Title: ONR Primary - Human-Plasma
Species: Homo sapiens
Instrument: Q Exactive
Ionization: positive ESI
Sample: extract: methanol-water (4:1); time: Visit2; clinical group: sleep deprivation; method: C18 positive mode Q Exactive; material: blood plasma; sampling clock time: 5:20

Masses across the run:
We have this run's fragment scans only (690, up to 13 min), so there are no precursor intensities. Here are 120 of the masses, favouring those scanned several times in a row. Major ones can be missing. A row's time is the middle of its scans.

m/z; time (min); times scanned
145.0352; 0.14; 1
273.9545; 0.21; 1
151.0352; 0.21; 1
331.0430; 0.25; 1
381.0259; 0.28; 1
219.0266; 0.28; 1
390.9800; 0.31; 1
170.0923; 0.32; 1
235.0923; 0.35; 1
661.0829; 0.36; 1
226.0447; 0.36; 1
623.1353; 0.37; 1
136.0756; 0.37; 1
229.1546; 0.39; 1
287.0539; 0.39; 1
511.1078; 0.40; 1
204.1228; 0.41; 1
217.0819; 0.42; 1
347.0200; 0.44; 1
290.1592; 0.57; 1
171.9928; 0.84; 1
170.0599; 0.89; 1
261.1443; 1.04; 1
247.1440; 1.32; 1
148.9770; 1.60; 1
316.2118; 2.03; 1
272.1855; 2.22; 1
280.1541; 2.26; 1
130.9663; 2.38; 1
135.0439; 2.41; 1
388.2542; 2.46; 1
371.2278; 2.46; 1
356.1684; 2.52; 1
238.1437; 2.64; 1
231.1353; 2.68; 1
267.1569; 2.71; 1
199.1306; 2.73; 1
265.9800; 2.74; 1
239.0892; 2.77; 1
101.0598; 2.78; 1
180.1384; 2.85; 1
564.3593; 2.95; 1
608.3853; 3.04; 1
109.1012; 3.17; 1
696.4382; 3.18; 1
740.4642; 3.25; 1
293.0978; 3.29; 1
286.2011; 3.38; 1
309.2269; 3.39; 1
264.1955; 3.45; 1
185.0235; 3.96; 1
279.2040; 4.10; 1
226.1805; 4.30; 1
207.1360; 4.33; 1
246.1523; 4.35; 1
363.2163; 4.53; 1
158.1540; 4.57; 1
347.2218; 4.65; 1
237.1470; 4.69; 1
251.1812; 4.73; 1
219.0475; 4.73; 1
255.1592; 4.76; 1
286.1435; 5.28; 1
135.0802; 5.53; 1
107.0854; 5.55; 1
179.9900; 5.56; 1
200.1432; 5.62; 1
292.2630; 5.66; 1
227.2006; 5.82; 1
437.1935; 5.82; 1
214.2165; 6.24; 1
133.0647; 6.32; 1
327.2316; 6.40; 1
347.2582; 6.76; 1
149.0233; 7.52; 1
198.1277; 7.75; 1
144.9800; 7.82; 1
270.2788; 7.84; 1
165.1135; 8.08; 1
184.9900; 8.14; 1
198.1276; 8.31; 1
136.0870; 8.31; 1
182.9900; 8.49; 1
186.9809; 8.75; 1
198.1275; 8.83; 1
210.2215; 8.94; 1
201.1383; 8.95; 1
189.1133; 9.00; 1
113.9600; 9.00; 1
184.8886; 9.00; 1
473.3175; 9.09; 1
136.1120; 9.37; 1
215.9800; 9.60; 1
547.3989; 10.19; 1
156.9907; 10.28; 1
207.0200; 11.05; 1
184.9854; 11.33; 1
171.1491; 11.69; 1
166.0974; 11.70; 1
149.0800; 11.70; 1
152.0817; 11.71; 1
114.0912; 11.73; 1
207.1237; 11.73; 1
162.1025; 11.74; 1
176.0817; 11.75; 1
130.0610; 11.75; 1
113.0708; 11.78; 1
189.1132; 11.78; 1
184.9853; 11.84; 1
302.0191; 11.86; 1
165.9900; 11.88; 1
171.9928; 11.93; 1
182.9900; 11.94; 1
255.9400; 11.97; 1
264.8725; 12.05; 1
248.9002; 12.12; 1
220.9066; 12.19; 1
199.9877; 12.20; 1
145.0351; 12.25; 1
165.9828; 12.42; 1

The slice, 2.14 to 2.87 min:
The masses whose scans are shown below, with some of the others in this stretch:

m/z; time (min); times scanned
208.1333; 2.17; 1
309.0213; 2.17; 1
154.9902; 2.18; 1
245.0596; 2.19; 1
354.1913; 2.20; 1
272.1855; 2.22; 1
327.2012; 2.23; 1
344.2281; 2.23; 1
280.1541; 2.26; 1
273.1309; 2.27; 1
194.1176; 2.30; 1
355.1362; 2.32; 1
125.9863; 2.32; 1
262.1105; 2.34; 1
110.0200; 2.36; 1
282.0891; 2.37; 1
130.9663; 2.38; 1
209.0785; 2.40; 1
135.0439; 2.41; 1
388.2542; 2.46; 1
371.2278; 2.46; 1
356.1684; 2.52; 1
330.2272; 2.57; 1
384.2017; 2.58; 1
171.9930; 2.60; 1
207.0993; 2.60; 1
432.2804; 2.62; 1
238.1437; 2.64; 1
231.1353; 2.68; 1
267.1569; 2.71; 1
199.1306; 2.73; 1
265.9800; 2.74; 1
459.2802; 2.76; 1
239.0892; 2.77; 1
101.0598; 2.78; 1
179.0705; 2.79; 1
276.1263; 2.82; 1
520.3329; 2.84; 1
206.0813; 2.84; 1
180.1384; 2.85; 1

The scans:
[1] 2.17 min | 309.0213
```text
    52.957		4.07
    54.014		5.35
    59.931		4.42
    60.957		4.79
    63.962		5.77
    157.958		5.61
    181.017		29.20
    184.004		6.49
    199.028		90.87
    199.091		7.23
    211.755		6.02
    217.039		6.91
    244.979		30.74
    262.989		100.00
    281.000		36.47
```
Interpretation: Likely calcium adduct ion: CaC11H13N2O4S+.

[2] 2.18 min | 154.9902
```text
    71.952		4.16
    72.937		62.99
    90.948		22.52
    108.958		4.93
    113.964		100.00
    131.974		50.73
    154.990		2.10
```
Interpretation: Likely inorganic or metal-containing ion.

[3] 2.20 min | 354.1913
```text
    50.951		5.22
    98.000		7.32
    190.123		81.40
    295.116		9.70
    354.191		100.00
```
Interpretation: Ion formula probably C18H28NO6+.
Assigned peaks:
- 190.123 C12H16NO+ (C6H12O5 lost)
- 354.191 C18H28NO6+ (precursor)

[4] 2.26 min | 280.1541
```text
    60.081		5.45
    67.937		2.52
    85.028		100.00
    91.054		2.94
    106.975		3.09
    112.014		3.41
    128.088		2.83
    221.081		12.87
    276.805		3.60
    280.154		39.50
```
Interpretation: Ion formula C15H22NO4+; adduct and structure open. Likely class: Fatty Acyls.
Assigned peaks:
- 60.081 C3H10N+
- 85.028 C4H5O2+ (C11H17NO2 lost)
- 221.081 C12H13O4+ (C3H9N lost)
- 280.154 C15H22NO4+ (precursor)

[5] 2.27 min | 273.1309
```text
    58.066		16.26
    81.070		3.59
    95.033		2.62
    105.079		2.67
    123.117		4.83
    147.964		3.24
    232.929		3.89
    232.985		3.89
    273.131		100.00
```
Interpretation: Likely inorganic or metal-containing ion. This scan alone may not settle the call.

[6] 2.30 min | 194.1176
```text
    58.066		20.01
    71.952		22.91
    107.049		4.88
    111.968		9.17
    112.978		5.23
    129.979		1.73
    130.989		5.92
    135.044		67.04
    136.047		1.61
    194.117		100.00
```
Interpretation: C11H16NO2+; most likely C11H16NO2 as [M]+. No structure assigned.
Candidates for C11H16NO2 [M]+, with the chance of each:
- (4-carboxyphenyl)methyl-trimethylazanium, C[N+](C)(C)Cc1ccc(C(=O)O)cc1, p=0.48
- (3-carboxyphenyl)methyl-trimethylazanium, C[N+](C)(C)Cc1cccc(C(=O)O)c1, p=0.03
- something else, p=0.49
Assigned peaks:
- 58.066 C3H8N+ (C8H8O2 lost)
- 107.049 C7H7O+ (C4H9NO lost)
- 135.044 C8H7O2+ (C3H9N lost)
- 194.117 C11H16NO2+ (precursor)

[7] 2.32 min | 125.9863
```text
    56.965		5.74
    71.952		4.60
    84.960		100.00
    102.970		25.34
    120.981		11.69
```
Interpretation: Likely calcium adduct ion: CaC3H4NO2+.

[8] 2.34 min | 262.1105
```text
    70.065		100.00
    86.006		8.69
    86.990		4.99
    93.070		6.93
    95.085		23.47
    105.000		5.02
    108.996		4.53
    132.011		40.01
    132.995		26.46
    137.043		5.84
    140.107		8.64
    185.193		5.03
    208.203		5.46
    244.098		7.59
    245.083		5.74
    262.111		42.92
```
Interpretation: C11H20NO4S+; most likely C11H19NO4S as [M+H]+. No structure assigned. Likely class: Carboxylic acids and derivatives.
Candidates for C11H19NO4S [M+H]+, with the chance of each:
- O=C(O)CCCCCCC1NC(C(=O)O)CS1 (in silico), p=0.19
- something else, p=0.81
Assigned peaks:
- 70.065 C4H8N+ (C7H12O4S lost)
- 86.006 C3H4NS+ (C8H16O4 lost)
- 86.990 C3H3OS+ (C8H17NO3 lost)
- 93.070 C7H9+ (C4H11NO4S lost)
- 95.085 C7H11+ (C4H9NO4S lost)
- 105.000 C3H5O2S+ (C8H15NO2 lost)
- 108.996 C2H5O3S+ (C9H15NO lost)
- 132.011 C4H6NO2S+ (C7H14O2 lost)
- 132.995 C4H5O3S+ (C7H15NO lost)
- 137.043 C8H9S+
- 140.107 C8H14NO+ (C3H6O3S lost)
- 245.083 C11H17O4S+ (NH3 lost)
- 262.111 C11H20NO4S+ (precursor)

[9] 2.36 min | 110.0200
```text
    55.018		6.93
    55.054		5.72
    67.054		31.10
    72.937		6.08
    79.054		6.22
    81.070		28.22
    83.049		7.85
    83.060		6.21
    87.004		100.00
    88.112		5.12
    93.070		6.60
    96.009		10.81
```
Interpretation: Likely inorganic or metal-containing ion. This scan alone may not settle the call.

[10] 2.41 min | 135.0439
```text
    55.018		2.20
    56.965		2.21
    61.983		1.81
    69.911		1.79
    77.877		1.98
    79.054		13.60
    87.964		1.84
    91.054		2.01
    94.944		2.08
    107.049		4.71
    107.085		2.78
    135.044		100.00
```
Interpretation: Ion formula C8H7O2+; adduct and structure open.
Candidates for C8H6O2 [M+H]+, with the chance of each:
- Phthalide, O=C1OCc2ccccc21, p=0.13
- something else, p=0.87
Assigned peaks:
- 55.018 C3H3O+ (C5H4O lost)
- 79.054 C6H7+ (C2O2 lost)
- 91.054 C7H7+ (CO2 lost)
- 107.049 C7H7O+ (CO lost)
- 135.044 C8H7O2+ (precursor)

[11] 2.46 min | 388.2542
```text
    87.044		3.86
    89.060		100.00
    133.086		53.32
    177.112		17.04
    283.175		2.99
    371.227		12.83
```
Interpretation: C16H34O9, seen as [M+NH4]+; assigned to Octaethylene glycol, OCCOCCOCCOCCOCCOCCOCCOCCO. Likely class: Organooxygen compounds.
Candidates for C16H34O9 [M+NH4]+, with the chance of each:
- Octaethylene glycol, OCCOCCOCCOCCOCCOCCOCCOCCO, p=0.90
- something else, p=0.10
Assigned peaks:
- 89.060 C4H9O2+ from *CCOCCO
- 133.086 C6H13O3+ from *CCOCCOCCO
- 177.112 C8H17O4+ from *CCOCCOCCOCCO
- 371.227 C16H35O9+ (NH3 lost)

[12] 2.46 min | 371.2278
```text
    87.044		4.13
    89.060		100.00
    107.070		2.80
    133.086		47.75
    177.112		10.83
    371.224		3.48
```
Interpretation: Comes out with scan 11, and together they fit one molecule, C16H34O9, as [M+NH4]+ there and [M+H]+ here. C16H34O9, seen as [M+H]+; assigned to Octaethylene glycol, OCCOCCOCCOCCOCCOCCOCCOCCO. Likely class: Organooxygen compounds.
Candidates for C16H34O9 [M+H]+, with the chance of each:
- Octaethylene glycol, OCCOCCOCCOCCOCCOCCOCCOCCO, p=0.92
- something else, p=0.08
Assigned peaks:
- 87.044 C4H7O2+
- 89.060 C4H9O2+ from *CCOCCO
- 133.086 C6H13O3+ from *CCOCCOCCO
- 177.112 C8H17O4+ from *CCOCCOCCOCCO
- 371.224 C16H35O9+ (precursor)

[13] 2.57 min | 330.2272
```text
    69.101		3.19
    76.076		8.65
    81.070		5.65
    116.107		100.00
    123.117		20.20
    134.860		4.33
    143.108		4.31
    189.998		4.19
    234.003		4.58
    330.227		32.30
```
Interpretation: C17H32NO5+; most likely C17H31NO5 as [M+H]+. No structure assigned. Likely class: Fatty Acyls.
Candidates for C17H31NO5 [M+H]+, with the chance of each:
- COCCN1C(C)(C)CC(OC(=O)CCCC(=O)O)CC1(C)C (in silico), p=0.09
- COCCN1C(C)(C)CC(OC(=O)CCC(=O)OC)CC1(C)C (in silico), p=0.06
- something else, p=0.85
Assigned peaks:
- 76.076 C3H10NO+
- 81.070 C6H9+
- 116.107 C6H14NO+
- 123.117 C9H15+
- 330.227 C17H32NO5+ (precursor)

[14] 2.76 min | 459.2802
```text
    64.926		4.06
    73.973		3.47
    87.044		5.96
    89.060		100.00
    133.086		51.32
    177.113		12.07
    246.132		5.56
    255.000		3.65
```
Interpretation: C20H42O11, seen as [M+H]+; assigned to decaethylene glycol, OCCOCCOCCOCCOCCOCCOCCOCCOCCOCCO. Likely class: Organooxygen compounds.
Candidates for C20H42O11 [M+H]+, with the chance of each:
- decaethylene glycol, OCCOCCOCCOCCOCCOCCOCCOCCOCCOCCO, p=0.91
- something else, p=0.09
Assigned peaks:
- 87.044 C4H7O2+
- 89.060 C4H9O2+ from *CCOCCO
- 133.086 C6H13O3+ from *CCOCCOCCO

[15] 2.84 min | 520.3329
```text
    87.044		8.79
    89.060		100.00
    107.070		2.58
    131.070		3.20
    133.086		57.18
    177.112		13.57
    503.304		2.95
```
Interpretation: Neutral formula C22H46O12 ([M+NH4]+); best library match undecaethylene glycol, SMILES O(CCOCCOCCO)CCOCCOCCOCCOCCOCCOCCOCCO.
Assigned peaks:
- 87.044 C4H7O2+
- 89.060 C4H9O2+ from *CCOCCO
- 131.070 C6H11O3+
- 133.086 C6H13O3+ from *CCOCCOCCO
- 177.112 C8H17O4+ from *CCOCCOCCOCCO
- 503.304 C22H47O12+ (NH3 lost)

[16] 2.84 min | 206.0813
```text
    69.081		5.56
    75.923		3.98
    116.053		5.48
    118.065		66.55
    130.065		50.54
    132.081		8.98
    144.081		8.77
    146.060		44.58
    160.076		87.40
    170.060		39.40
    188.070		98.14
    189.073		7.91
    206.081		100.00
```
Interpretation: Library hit: Indolelactic acid; C11H11NO3; [M+H]+; C(=O)(O)C(O)Cc1c[nH]c2ccccc12. Compound class: Indoles and derivatives.
Assigned peaks:
- 118.065 C8H8N+ from *c1c[nH]c2ccccc12
- 130.065 C9H8N+ indolylmethyl (quinolinium)
- 132.081 C9H10N+ from *Cc1c[nH]c2ccccc12
- 144.081 C10H10N+ (CH2O3 lost)
- 146.060 C9H8NO+ (C2H4O2 lost)
- 160.076 C10H10NO+ (CH2O2 lost)
- 170.060 C11H8NO+ (2 H2O lost)
- 188.070 C11H10NO2+ (H2O lost)
- 206.081 C11H12NO3+ (precursor)

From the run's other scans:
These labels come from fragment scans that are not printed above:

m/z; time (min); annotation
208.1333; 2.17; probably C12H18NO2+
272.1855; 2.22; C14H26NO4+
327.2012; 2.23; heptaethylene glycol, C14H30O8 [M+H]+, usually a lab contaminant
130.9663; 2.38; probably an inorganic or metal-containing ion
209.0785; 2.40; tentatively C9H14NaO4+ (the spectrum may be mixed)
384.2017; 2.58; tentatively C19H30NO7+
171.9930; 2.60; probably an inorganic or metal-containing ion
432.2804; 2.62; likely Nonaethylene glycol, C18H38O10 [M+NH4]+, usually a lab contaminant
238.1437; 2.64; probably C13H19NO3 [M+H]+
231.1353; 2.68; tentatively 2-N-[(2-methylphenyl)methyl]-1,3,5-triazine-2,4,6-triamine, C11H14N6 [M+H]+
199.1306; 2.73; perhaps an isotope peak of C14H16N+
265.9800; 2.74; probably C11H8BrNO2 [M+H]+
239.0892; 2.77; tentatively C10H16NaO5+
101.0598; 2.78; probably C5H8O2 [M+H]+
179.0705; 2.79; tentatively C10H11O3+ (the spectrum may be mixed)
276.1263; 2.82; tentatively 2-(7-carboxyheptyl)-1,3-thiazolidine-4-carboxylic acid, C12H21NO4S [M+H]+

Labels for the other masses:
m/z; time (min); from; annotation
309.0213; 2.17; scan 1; probably a calcium adduct ion
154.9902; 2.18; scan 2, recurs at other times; probably an inorganic or metal-containing ion (perhaps background, or a peak's tail)
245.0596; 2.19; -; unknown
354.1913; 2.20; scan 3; tentatively C18H28NO6+
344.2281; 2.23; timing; probably [M+NH4]+ of the molecule that gives 327.2012 (heptaethylene glycol), usually a lab contaminant
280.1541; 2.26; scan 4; C15H22NO4+
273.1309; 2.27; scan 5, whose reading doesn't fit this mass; unknown
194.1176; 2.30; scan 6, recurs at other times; probably C11H16NO2 [M]+ (perhaps background, or a peak's tail)
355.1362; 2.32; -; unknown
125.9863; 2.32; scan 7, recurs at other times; probably a calcium adduct ion (perhaps background, or a peak's tail)
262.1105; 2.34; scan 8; probably C11H19NO4S [M+H]+
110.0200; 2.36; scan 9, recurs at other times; probably an inorganic or metal-containing ion (perhaps background, or a peak's tail)
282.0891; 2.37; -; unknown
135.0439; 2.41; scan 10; C8H7O2+
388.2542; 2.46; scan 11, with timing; probably [M+NH4]+ of the molecule that gives 371.2278 (Octaethylene glycol), usually a lab contaminant
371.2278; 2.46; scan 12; Octaethylene glycol, C16H34O9 [M+H]+, usually a lab contaminant
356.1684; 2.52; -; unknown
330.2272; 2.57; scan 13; probably C17H31NO5 [M+H]+
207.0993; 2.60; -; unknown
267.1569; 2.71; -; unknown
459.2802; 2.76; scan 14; decaethylene glycol, C20H42O11 [M+H]+, usually a lab contaminant
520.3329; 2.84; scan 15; putatively undecaethylene glycol, C22H46O12 [M+NH4]+, usually a lab contaminant
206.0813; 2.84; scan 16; putatively Indolelactic acid, C11H11NO3 [M+H]+
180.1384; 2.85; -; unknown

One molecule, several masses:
- At 2.23 min, 2 masses probably come from one molecule, heptaethylene glycol (C14H30O8), usually a lab contaminant: 327.2012 [M+H]+ and 344.2281 [M+NH4]+.
- At 2.46 min, 2 masses probably come from one molecule, Octaethylene glycol (C16H34O9), usually a lab contaminant: 371.2278 [M+H]+ and 388.2542 [M+NH4]+.